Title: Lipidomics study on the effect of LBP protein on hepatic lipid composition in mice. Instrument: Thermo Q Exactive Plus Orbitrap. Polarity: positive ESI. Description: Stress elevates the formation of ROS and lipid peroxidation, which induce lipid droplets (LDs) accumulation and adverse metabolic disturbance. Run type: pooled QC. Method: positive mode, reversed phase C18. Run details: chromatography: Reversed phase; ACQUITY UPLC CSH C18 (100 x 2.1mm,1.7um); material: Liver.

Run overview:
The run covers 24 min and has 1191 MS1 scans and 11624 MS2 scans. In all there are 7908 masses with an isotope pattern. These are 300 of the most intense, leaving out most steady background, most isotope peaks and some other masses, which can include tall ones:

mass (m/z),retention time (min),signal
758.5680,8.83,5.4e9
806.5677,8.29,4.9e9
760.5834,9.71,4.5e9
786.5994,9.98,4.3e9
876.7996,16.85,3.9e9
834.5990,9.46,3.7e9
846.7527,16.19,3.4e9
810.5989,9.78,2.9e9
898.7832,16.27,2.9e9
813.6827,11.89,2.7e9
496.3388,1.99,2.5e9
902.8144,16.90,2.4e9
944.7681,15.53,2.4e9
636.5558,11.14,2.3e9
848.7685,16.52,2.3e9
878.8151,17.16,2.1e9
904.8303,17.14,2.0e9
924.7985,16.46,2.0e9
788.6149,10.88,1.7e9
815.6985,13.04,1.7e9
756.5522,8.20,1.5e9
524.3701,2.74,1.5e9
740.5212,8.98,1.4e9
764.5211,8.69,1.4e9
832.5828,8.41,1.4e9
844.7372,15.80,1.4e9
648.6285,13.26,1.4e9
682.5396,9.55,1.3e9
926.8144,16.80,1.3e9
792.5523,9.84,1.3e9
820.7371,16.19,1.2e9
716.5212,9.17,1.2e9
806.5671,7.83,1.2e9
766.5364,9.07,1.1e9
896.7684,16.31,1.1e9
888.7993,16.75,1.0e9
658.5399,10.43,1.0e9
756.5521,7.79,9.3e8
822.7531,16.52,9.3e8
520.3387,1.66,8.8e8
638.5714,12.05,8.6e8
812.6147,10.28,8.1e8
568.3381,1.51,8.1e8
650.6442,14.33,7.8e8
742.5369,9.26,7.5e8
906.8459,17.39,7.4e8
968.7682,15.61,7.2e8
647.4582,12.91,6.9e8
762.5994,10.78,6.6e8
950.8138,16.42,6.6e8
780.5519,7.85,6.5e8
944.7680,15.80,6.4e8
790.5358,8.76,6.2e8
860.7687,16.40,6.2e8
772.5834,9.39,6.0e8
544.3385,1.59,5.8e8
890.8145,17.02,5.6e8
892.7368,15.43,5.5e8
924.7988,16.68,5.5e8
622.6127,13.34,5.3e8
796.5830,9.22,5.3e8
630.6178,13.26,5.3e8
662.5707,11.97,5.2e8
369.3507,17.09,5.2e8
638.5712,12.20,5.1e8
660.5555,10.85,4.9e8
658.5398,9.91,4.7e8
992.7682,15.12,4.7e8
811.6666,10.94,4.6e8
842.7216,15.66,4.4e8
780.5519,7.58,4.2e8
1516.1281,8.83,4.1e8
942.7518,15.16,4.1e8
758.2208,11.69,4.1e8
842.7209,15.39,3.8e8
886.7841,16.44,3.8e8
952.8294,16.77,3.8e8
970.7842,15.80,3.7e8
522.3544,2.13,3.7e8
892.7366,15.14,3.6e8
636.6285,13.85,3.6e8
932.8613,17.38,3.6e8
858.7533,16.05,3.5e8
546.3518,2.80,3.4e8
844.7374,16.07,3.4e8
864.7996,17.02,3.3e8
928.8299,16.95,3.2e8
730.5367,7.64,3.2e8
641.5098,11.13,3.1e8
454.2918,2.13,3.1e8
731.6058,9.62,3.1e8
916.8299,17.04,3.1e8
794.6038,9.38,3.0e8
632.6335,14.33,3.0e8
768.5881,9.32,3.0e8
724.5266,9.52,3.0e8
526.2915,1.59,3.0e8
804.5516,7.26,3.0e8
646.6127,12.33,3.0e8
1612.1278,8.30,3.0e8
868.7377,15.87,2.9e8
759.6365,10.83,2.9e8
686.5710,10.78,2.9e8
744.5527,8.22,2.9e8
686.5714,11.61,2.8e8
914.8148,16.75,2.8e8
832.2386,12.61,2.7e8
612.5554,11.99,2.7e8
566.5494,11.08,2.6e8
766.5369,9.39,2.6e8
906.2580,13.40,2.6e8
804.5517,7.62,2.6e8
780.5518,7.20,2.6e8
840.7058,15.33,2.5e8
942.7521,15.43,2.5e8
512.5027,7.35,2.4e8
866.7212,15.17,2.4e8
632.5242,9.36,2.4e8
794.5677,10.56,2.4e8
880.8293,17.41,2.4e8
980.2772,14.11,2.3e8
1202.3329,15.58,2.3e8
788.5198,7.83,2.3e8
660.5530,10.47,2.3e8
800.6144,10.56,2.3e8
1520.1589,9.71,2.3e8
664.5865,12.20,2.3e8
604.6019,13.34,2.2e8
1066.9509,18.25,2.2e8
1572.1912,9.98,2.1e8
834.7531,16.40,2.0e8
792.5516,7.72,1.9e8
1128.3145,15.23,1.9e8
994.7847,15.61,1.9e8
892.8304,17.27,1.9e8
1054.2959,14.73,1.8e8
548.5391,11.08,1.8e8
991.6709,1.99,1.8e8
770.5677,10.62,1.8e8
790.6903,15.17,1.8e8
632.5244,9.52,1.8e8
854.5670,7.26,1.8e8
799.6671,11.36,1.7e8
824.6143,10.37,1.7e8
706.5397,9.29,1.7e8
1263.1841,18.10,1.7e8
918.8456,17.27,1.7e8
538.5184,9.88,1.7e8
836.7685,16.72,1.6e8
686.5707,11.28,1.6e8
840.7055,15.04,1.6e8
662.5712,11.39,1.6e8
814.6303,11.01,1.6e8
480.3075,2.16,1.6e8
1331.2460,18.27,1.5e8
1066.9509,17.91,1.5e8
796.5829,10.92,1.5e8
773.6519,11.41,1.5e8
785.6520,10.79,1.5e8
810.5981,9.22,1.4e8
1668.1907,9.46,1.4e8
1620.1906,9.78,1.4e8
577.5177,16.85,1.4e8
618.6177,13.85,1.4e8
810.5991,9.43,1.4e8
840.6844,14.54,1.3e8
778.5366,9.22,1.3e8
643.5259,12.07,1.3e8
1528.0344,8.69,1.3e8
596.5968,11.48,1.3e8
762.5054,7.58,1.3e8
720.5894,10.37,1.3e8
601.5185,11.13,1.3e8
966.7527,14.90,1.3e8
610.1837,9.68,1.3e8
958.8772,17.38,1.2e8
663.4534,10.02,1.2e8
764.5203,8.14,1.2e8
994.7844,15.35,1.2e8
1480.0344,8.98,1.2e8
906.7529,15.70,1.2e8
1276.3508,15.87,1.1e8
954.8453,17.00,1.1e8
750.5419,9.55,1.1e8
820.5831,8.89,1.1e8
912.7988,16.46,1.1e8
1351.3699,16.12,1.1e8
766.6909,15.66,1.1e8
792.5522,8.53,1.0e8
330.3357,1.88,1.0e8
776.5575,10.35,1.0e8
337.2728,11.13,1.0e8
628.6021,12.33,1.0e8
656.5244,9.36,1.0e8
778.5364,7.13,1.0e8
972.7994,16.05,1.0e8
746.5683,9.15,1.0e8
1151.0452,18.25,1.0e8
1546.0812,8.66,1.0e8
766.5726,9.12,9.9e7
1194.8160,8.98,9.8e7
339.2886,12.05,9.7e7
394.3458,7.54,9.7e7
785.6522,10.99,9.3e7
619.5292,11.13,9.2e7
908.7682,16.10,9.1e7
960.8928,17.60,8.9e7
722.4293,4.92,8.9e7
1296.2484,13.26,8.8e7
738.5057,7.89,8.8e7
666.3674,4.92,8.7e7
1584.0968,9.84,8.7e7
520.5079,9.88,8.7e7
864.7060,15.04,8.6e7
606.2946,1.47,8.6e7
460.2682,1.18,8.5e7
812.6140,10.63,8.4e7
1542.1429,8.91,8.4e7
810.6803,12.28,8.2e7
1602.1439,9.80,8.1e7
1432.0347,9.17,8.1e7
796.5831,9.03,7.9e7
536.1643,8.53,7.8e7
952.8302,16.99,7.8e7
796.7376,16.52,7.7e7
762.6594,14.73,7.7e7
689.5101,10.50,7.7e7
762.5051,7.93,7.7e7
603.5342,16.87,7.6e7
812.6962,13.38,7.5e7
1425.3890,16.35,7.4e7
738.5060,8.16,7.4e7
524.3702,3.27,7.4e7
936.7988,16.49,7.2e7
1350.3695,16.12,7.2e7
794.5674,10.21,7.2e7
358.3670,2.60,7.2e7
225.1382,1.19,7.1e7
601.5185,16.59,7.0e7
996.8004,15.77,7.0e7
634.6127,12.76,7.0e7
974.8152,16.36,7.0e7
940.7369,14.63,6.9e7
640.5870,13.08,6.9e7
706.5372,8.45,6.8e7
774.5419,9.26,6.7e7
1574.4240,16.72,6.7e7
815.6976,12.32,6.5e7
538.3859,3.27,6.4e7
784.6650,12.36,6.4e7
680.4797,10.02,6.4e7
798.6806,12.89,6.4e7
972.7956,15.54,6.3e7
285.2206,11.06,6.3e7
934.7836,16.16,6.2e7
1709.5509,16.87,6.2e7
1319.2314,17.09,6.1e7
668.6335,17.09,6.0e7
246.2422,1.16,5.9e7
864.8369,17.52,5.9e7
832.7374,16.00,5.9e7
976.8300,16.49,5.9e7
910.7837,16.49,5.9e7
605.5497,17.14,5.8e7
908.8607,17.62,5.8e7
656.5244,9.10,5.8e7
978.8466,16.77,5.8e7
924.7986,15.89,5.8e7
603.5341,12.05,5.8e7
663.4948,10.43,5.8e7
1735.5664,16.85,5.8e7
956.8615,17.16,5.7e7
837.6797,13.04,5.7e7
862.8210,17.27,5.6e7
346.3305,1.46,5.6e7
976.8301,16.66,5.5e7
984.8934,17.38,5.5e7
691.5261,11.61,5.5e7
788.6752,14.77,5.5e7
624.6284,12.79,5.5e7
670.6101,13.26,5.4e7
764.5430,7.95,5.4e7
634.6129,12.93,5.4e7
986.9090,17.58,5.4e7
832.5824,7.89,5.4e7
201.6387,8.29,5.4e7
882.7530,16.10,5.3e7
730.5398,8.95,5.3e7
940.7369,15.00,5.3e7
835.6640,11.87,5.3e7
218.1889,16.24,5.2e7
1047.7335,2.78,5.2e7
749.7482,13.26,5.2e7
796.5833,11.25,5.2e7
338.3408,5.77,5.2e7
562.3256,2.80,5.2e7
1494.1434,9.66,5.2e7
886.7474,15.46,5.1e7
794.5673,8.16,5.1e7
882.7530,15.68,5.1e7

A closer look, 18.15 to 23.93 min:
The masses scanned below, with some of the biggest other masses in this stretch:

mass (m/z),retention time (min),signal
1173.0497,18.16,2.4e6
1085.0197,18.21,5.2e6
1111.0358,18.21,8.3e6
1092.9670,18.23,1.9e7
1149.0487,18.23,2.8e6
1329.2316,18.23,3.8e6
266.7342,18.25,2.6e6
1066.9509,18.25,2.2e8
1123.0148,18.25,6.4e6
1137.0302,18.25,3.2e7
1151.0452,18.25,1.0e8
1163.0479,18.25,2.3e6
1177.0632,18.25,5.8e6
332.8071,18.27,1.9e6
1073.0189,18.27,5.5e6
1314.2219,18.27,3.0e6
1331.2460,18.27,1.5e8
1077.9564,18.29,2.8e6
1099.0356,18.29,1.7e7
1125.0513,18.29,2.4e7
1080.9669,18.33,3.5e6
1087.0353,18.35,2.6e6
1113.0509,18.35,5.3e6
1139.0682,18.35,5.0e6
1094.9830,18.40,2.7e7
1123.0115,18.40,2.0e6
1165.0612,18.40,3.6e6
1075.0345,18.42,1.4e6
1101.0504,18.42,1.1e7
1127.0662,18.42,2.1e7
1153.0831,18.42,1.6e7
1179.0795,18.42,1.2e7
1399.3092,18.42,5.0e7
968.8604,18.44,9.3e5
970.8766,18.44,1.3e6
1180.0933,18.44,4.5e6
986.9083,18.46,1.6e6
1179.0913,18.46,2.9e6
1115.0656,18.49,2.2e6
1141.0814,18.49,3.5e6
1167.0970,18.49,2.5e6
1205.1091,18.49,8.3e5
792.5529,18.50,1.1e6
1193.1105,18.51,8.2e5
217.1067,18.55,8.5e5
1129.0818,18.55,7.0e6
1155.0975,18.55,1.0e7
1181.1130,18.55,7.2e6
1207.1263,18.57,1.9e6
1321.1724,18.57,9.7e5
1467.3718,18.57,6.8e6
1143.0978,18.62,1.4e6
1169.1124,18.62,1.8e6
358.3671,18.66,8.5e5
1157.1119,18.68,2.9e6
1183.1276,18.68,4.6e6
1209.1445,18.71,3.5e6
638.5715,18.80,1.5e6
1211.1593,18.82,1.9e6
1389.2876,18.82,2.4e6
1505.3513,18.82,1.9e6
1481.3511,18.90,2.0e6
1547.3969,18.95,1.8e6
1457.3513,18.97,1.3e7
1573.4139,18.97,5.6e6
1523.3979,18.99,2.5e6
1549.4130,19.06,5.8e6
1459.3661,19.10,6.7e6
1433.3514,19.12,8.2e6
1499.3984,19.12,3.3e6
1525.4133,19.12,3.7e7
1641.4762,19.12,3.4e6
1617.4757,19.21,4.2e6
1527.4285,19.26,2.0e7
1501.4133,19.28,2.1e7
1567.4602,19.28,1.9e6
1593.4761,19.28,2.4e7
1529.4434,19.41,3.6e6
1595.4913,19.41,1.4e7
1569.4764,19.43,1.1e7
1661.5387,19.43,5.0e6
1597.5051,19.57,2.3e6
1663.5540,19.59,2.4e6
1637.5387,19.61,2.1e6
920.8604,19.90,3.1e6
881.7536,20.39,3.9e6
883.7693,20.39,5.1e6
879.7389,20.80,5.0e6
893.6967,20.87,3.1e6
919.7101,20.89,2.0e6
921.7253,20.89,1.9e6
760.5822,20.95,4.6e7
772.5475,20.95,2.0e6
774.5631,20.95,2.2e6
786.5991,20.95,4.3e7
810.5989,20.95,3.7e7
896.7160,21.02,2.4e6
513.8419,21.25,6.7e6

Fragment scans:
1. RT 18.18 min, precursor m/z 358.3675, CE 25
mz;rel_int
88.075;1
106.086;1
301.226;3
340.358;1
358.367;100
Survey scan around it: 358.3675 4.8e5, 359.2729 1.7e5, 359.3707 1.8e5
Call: The ion is C22H48NO2+.

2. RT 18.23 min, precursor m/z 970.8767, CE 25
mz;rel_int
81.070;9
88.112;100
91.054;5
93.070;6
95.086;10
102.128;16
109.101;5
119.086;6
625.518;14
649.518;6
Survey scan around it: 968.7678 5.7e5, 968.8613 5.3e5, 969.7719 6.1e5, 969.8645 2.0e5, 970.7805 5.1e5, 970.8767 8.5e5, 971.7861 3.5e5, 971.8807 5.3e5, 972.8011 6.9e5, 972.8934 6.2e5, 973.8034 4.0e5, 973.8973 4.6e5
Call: Tentative composition C60H117NNaO6+. Another ion of the same compound would help confirm this.
Peaks:
  119.086 C9H11+
  109.101 C8H13+
  102.128 C6H16N+
  95.086 C7H11+
  93.070 C7H9+
  91.054 C7H7+
  88.112 C5H14N+
  81.070 C6H9+

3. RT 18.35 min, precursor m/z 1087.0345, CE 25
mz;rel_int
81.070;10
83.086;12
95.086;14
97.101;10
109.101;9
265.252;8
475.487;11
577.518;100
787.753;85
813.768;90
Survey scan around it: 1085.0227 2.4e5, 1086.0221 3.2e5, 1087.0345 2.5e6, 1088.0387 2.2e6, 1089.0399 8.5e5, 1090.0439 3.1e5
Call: Tentative composition C70H136NO6+.
Peaks:
  813.768 C54H101O4+
  787.753 C52H99O4+
  475.487 C33H63O+
  109.101 C8H13+
  97.101 C7H13+
  95.086 C7H11+
  83.086 C6H11+
  81.070 C6H9+

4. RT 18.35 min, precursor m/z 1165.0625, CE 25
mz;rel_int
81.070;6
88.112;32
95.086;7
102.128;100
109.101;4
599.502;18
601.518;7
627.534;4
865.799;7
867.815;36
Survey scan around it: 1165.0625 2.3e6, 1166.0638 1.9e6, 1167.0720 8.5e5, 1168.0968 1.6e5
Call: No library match. No formula scored well. By mass alone: 102.128 C6H16N+, 95.086 C7H11+, 88.112 C5H14N+, 81.070 C6H9+.

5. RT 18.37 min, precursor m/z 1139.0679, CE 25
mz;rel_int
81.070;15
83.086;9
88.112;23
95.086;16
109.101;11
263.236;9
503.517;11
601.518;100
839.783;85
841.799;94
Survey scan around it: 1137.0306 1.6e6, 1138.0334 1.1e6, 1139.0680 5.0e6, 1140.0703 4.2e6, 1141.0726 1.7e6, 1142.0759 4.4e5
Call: Tentative composition C74H140NO6+.

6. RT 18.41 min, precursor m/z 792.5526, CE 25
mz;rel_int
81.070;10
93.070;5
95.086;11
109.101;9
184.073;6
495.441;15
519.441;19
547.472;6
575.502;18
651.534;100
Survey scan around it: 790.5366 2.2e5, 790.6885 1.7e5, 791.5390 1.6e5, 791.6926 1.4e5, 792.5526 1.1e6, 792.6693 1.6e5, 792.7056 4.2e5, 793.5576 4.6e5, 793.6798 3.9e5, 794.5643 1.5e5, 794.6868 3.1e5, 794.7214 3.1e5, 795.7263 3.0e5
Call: The ion is C45H79NO8P+.

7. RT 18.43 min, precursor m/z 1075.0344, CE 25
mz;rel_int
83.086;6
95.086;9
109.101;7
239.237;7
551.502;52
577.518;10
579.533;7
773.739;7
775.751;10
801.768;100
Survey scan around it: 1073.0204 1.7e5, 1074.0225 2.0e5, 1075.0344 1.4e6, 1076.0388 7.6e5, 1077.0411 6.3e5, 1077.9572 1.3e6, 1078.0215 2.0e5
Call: Tentative composition C69H136NO6+.
Peaks:
  801.768 C53H101O4+
  773.739 C51H97O4+
  239.237 C16H31O+
  109.101 C8H13+
  95.086 C7H11+
  83.086 C6H11+

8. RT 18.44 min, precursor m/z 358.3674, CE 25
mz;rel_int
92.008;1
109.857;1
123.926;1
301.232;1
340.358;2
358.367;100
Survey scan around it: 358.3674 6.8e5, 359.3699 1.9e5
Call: The ion is C22H48NO2+.

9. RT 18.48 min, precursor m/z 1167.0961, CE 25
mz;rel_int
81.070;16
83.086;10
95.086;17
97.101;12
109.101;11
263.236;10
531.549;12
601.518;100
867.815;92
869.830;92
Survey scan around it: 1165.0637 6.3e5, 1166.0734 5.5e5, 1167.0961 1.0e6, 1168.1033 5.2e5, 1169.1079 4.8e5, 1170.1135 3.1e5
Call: The ion is C76H144NO6+.
Peaks:
  869.830 C58H109O4+
  867.815 C58H107O4+
  263.236 C18H31O+
  109.101 C8H13+
  97.101 C7H13+
  95.086 C7H11+
  83.086 C6H11+
  81.070 C6H9+

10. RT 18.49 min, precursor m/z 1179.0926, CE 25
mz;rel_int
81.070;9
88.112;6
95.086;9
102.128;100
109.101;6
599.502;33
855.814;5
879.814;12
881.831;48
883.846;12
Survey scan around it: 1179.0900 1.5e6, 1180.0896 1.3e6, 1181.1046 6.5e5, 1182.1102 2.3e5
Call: Tentative composition C77H142NO6+. Class: Glycerolipids. The selected precursor is its M+2 isotope peak.

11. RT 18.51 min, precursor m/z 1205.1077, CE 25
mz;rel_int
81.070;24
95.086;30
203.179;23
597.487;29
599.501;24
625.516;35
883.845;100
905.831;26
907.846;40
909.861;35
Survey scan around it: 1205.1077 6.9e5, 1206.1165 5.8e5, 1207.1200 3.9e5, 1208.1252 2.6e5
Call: Tentative composition C77H147NNaO6+. Another ion of the same compound would help confirm this.
Peaks:
  909.861 C59H114NaO4+
  905.831 C59H110NaO4+
  883.845 C57H112NaO4+
  203.179 C15H23+
  95.086 C7H11+
  81.070 C6H9+

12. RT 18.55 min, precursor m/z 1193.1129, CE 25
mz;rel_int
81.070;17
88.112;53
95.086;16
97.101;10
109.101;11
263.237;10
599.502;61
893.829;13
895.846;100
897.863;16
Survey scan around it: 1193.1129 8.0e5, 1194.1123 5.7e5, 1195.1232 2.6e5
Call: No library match. No formula scored well. By mass alone: 109.101 C8H13+, 97.101 C7H13+, 95.086 C7H11+, 88.112 C5H14N+, 81.070 C6H9+.

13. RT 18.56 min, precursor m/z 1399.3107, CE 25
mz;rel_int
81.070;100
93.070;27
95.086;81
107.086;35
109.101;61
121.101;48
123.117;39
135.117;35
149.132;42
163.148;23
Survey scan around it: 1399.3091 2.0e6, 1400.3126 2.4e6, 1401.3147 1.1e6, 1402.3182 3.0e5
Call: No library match. No formula scored well. By mass alone: 149.132 C11H17+, 135.117 C10H15+, 123.117 C9H15+, 121.101 C9H13+, 109.101 C8H13+, 107.086 C8H11+, 95.086 C7H11+, 93.070 C7H9+, 81.070 C6H9+.

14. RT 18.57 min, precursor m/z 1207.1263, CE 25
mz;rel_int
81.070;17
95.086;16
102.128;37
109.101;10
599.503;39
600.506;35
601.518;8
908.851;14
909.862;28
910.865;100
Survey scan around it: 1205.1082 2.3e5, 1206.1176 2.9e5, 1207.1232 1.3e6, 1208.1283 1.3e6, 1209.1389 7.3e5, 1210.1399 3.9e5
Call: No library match. No formula scored well. By mass alone: 109.101 C8H13+, 102.128 C6H16N+, 95.086 C7H11+, 81.070 C6H9+.

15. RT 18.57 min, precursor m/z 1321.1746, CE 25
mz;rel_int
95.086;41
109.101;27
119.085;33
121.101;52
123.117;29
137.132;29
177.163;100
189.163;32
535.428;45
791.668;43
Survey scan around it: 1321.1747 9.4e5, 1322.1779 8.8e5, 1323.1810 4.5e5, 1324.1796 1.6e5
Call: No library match. No formula scored well. By mass alone: 137.132 C10H17+, 123.117 C9H15+, 121.101 C9H13+, 119.085 C9H11+, 109.101 C8H13+, 95.086 C7H11+.

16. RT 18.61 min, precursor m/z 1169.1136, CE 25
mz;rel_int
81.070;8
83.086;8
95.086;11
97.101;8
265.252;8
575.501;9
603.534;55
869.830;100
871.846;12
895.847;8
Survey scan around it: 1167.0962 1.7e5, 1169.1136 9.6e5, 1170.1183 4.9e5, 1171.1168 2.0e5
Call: Tentative composition C76H146NO6+.

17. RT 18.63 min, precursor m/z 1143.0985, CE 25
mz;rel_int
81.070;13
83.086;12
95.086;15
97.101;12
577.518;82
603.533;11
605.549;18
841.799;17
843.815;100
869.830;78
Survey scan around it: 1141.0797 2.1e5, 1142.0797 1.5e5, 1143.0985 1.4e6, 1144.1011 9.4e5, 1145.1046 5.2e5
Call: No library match. No formula scored well. By mass alone: 97.101 C7H13+, 95.086 C7H11+, 83.086 C6H11+, 81.070 C6H9+.

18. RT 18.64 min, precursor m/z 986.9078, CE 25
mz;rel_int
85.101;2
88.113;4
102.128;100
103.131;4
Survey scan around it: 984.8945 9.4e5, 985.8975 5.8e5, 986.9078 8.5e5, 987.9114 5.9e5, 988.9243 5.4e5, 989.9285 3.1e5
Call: Tentative composition C63H120NO6+. This scan alone may not settle the call.

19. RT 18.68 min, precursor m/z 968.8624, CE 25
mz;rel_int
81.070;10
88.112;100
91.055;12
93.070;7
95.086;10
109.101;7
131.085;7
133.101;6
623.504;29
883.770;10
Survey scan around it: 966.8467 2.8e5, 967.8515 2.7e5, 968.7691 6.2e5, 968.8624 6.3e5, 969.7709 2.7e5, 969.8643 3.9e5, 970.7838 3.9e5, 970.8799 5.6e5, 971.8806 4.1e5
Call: Tentative composition C60H115NNaO6+. Another ion of the same compound would help confirm this.
Peaks:
  133.101 C10H13+
  131.085 C10H11+
  109.101 C8H13+
  95.086 C7H11+
  93.070 C7H9+
  91.055 C7H7+
  88.112 C5H14N+
  81.070 C6H9+

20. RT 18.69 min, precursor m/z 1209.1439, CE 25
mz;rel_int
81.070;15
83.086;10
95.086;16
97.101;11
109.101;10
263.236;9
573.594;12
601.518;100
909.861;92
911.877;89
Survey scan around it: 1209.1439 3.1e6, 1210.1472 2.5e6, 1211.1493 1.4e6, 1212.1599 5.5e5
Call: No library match. No formula scored well. By mass alone: 109.101 C8H13+, 97.101 C7H13+, 95.086 C7H11+, 83.086 C6H11+, 81.070 C6H9+.

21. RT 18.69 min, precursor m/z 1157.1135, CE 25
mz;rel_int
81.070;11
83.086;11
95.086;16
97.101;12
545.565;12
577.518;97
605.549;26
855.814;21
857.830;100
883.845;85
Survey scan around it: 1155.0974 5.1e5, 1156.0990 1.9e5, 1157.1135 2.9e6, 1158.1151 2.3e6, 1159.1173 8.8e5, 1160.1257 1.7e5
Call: The ion is C75H146NO6+.

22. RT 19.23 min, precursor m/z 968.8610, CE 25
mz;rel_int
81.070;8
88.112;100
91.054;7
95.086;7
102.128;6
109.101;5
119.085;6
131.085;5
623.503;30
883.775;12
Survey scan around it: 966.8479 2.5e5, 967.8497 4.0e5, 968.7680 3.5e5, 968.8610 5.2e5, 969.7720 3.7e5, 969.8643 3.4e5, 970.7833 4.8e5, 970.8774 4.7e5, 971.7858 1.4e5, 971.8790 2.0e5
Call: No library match. No formula scored well. By mass alone: 131.085 C10H11+, 119.085 C9H11+, 109.101 C8H13+, 102.128 C6H16N+, 95.086 C7H11+, 91.054 C7H7+, 88.112 C5H14N+, 81.070 C6H9+.

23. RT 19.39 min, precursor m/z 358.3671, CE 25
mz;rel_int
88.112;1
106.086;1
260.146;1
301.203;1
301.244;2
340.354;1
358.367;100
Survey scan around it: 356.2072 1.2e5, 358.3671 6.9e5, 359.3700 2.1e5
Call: The ion is C22H48NO2+. This scan alone may not settle the call.

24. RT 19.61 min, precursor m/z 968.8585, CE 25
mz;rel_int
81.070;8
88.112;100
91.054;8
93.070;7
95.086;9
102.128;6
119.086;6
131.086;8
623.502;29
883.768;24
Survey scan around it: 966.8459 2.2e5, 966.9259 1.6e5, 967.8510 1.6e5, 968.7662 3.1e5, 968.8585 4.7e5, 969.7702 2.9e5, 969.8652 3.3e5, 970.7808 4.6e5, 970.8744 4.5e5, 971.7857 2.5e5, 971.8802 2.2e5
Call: Tentative composition C60H115NNaO6+. Another ion of the same compound would help confirm this.
Peaks:
  131.086 C10H11+
  119.086 C9H11+
  102.128 C6H16N+
  95.086 C7H11+
  93.070 C7H9+
  91.054 C7H7+
  88.112 C5H14N+
  81.070 C6H9+

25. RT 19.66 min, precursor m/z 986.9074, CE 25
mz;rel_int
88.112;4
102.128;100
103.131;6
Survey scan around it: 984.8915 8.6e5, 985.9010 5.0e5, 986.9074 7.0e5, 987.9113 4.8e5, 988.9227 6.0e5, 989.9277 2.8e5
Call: Tentative composition C63H120NO6+. This scan alone may not settle the call.

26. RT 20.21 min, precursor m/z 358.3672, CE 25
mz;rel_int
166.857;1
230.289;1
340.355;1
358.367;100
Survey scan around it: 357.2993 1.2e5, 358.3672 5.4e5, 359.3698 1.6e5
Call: Tentative composition C22H48NO2+.

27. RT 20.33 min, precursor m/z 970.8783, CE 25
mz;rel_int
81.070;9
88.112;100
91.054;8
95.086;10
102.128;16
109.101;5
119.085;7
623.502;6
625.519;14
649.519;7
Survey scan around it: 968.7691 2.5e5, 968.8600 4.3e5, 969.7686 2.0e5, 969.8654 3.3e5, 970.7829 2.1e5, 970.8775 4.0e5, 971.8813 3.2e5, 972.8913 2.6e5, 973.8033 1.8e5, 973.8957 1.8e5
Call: Tentative composition C60H117NNaO6+. Another ion of the same compound would help confirm this.
Peaks:
  119.085 C9H11+
  109.101 C8H13+
  102.128 C6H16N+
  95.086 C7H11+
  91.054 C7H7+
  88.112 C5H14N+
  81.070 C6H9+

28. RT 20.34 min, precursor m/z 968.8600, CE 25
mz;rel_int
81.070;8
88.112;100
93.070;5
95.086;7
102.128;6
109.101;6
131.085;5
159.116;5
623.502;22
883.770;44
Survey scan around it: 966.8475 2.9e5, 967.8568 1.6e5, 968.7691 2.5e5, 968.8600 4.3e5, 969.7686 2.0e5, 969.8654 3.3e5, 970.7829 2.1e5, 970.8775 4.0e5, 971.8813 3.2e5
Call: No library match. No formula scored well. By mass alone: 131.085 C10H11+, 109.101 C8H13+, 102.128 C6H16N+, 95.086 C7H11+, 88.112 C5H14N+, 81.070 C6H9+.

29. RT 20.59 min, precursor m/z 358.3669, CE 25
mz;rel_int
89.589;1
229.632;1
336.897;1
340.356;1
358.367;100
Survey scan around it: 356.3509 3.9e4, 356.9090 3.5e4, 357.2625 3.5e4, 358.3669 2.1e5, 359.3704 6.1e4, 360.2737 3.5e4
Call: The ion is C22H48NO2+. This scan alone may not settle the call.

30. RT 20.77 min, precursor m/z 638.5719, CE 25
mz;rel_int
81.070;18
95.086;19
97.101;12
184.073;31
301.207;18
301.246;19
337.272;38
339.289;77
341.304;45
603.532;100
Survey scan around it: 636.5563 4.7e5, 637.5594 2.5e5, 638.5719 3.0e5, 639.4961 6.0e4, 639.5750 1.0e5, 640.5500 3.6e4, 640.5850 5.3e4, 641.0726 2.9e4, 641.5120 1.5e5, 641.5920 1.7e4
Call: Fragments are those of a diacylglycerol. Mass fits DG 36:2, C39H72O5, as [M+NH4]+.
Peaks:
  341.304 C21H41O3+
  339.289 C21H39O3+
  97.101 C7H13+
  95.086 C7H11+
  81.070 C6H9+

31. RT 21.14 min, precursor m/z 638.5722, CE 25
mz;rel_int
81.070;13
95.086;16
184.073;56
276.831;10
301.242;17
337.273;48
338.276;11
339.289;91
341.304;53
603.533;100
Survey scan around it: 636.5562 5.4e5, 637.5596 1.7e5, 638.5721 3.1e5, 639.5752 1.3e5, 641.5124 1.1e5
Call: Fragments are those of a diacylglycerol. Mass fits DG 36:2, C39H72O5, as [M+NH4]+.
Peaks:
  339.289 C21H39O3+
  301.242 C20H31NO+•
  95.086 C7H11+
  81.070 C6H9+

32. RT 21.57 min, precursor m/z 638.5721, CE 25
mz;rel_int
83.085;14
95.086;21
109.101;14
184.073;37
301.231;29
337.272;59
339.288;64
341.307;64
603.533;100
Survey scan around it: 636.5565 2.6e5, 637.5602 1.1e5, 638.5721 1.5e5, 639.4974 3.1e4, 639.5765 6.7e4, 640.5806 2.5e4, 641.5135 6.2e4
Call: Lipid: DG 36:2 (C39H72O5, [M+NH4]+). Only the total of carbons and double bonds is known.
Peaks:
  341.307 C21H41O3+
  109.101 C8H13+
  95.086 C7H11+
  83.085 C6H11+

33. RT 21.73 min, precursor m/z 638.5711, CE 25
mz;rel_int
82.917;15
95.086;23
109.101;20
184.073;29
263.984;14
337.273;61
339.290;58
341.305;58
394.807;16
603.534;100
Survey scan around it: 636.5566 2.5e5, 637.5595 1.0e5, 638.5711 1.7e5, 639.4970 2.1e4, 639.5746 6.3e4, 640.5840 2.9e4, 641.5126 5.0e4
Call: Level 3: DG 36:2 | C39H72O5 | [M+NH4]+. Sum composition; the individual chains are not resolved.
Peaks:
  603.534 C39H71O4+ (loss of H2O + NH3)
  341.305 C21H41O3+
  339.290 C21H39O3+
  109.101 C8H13+
  95.086 C7H11+

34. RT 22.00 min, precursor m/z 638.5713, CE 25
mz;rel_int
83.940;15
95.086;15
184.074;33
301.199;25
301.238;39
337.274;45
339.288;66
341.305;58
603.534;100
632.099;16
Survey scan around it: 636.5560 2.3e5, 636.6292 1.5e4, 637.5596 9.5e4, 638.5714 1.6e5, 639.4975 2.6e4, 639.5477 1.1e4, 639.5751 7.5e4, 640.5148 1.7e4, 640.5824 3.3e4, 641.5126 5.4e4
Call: Lipid: DG 36:2 (C39H72O5, [M+NH4]+).
Peaks:
  603.534 C39H71O4+ (loss of H2O + NH3)
  341.305 C21H41O3+
  337.274 C21H37O3+
  301.238 C17H33O4+
  95.086 C7H11+

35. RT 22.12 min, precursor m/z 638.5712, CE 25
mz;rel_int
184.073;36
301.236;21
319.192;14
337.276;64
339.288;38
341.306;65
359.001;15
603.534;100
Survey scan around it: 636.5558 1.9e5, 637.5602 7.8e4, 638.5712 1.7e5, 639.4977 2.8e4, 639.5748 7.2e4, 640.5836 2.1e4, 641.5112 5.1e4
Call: diacylglycerol; DG 36:2; C39H72O5; [M+NH4]+. Sum composition; the individual chains are not resolved.
Peaks:
  603.534 C39H71O4+ (loss of H2O + NH3)
  341.306 C21H41O3+
  337.276 C21H37O3+

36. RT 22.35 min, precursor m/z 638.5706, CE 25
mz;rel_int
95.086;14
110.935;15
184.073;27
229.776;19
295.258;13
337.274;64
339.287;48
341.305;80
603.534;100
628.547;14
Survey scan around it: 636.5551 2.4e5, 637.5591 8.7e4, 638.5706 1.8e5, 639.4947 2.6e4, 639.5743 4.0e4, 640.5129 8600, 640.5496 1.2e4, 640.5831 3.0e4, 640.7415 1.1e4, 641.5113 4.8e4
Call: diacylglycerol; DG 18:0_18:2; C39H72O5; [M+NH4]+.
Peaks:
  603.534 C39H71O4+ (loss of H2O + NH3)
  341.305 C21H41O3+
  337.274 C21H37O3+
  95.086 C7H11+

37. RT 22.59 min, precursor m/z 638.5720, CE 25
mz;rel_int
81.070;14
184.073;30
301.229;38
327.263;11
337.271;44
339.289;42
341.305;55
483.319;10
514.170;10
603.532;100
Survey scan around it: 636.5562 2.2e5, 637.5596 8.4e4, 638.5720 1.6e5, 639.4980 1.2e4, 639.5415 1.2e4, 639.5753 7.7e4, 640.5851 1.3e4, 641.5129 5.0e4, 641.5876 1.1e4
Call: diacylglycerol; DG 36:2; C39H72O5; [M+NH4]+.
Peaks:
  341.305 C21H41O3+
  81.070 C6H9+

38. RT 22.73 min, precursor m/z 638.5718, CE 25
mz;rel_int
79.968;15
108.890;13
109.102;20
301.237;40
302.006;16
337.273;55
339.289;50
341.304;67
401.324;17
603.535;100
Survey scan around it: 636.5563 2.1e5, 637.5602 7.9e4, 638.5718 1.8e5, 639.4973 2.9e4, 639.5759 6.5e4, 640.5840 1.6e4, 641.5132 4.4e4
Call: Fragments are those of a diacylglycerol. Mass fits DG 36:2, C39H72O5, as [M+NH4]+. Only the total of carbons and double bonds is known.
Peaks:
  603.535 C39H71O4+ (loss of H2O + NH3)
  341.304 C21H41O3+
  339.289 C21H39O3+
  301.237 C17H33O4+
  109.102 C8H13+

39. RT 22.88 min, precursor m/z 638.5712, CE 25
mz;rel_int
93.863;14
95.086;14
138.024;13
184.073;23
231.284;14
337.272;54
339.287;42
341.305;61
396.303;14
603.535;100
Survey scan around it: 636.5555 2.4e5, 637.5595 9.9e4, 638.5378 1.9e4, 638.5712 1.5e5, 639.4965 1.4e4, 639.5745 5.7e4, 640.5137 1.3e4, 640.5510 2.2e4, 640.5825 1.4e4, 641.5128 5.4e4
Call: Level 3: DG 18:0_18:2 | C39H72O5 | [M+NH4]+.
Peaks:
  603.535 C39H71O4+ (loss of H2O + NH3)
  341.305 C21H41O3+
  95.086 C7H11+

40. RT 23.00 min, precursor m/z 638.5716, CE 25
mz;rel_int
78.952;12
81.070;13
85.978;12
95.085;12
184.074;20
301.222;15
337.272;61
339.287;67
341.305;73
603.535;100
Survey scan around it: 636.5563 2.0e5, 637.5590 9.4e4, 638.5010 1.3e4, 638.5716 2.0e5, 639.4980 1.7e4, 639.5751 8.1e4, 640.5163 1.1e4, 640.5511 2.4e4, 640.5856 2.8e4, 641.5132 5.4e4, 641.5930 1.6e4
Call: Fragments are those of a diacylglycerol. Mass fits DG 18:0_18:2, C39H72O5, as [M+NH4]+.
Peaks:
  603.535 C39H71O4+ (loss of H2O + NH3)
  341.305 C21H41O3+
  95.085 C7H11+
  81.070 C6H9+

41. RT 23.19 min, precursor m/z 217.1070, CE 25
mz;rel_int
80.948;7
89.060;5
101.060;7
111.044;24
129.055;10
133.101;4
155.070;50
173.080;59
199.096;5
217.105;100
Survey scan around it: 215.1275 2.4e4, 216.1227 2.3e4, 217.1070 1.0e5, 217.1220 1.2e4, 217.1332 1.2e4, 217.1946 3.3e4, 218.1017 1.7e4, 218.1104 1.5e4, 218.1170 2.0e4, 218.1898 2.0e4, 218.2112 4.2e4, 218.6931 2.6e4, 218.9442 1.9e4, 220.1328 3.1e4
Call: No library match. No formula scored well. By mass alone: 111.044 C6H7O2+, 101.060 C5H9O2+, 89.060 C4H9O2+.

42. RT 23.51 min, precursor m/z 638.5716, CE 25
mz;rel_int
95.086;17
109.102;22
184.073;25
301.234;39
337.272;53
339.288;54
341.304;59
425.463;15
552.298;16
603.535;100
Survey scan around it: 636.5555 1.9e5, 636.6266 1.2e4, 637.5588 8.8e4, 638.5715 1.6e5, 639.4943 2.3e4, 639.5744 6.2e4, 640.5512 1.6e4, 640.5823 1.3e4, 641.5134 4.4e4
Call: [M+NH4]+ of DG 36:2, C39H72O5 (rule-based lipid annotation).
Peaks:
  603.535 C39H71O4+ (loss of H2O + NH3)
  341.304 C21H41O3+
  109.102 C8H13+
  95.086 C7H11+

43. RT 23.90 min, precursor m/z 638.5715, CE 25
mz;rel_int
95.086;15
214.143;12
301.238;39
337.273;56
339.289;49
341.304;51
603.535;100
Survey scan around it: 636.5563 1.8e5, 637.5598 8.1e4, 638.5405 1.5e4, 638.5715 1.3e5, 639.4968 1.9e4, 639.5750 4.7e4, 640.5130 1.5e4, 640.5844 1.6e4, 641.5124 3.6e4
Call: [M+NH4]+ of DG 36:2, C39H72O5 (rule-based lipid annotation).
Peaks:
  603.535 C39H71O4+ (loss of H2O + NH3)
  339.289 C21H39O3+
  337.273 C21H37O3+
  301.238 C17H33O4+
  95.086 C7H11+

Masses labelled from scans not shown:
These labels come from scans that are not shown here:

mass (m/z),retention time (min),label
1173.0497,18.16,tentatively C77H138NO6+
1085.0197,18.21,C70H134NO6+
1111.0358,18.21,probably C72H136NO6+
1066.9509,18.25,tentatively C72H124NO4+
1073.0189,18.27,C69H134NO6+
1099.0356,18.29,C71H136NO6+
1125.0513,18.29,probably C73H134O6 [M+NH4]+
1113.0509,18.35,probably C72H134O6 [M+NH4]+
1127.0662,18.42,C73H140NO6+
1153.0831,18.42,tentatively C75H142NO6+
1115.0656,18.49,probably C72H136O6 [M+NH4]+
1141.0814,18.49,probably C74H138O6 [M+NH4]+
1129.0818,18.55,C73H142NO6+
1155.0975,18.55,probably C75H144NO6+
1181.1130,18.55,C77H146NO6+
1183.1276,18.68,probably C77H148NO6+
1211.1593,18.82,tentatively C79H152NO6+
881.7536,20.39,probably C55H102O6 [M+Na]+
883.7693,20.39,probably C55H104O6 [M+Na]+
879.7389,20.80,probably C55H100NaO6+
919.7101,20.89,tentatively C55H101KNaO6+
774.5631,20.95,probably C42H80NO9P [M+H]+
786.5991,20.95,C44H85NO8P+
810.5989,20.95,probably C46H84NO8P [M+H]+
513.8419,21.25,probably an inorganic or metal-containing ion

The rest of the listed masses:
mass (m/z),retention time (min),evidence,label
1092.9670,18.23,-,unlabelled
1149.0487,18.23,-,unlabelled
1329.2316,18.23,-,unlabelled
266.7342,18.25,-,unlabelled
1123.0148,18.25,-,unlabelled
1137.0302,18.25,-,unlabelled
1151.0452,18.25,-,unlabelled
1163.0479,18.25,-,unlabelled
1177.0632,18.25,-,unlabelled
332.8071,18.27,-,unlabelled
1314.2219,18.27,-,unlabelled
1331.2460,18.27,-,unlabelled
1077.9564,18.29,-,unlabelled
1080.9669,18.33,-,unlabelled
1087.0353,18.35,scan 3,tentatively C70H136NO6+
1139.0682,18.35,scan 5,tentatively C74H140NO6+
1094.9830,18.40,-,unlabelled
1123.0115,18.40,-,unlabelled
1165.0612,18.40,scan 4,unlabelled
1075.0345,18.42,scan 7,tentatively C69H136NO6+
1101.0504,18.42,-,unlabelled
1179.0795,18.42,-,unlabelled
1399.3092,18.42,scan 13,unlabelled
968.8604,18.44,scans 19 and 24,tentatively C60H115NNaO6+
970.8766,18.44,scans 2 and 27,tentatively C60H117NNaO6+
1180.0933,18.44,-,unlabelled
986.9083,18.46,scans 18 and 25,tentatively C63H120NO6+
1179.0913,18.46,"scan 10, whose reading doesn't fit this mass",unlabelled
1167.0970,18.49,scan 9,C76H144NO6+
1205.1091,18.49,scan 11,tentatively C77H147NNaO6+
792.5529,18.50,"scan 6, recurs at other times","probably C45H79NO8P+ (perhaps background, or a peak's tail)"
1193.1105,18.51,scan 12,unlabelled
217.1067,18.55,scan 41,unlabelled
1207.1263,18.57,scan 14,unlabelled
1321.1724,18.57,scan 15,unlabelled
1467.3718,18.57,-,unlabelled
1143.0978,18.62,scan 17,unlabelled
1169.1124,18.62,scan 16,tentatively C76H146NO6+
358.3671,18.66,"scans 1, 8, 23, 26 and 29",probably C22H48NO2+
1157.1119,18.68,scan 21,probably C75H146NO6+
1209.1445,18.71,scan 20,unlabelled
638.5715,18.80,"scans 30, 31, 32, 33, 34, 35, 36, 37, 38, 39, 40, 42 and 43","DG 36:2, C39H72O5 [M+NH4]+"
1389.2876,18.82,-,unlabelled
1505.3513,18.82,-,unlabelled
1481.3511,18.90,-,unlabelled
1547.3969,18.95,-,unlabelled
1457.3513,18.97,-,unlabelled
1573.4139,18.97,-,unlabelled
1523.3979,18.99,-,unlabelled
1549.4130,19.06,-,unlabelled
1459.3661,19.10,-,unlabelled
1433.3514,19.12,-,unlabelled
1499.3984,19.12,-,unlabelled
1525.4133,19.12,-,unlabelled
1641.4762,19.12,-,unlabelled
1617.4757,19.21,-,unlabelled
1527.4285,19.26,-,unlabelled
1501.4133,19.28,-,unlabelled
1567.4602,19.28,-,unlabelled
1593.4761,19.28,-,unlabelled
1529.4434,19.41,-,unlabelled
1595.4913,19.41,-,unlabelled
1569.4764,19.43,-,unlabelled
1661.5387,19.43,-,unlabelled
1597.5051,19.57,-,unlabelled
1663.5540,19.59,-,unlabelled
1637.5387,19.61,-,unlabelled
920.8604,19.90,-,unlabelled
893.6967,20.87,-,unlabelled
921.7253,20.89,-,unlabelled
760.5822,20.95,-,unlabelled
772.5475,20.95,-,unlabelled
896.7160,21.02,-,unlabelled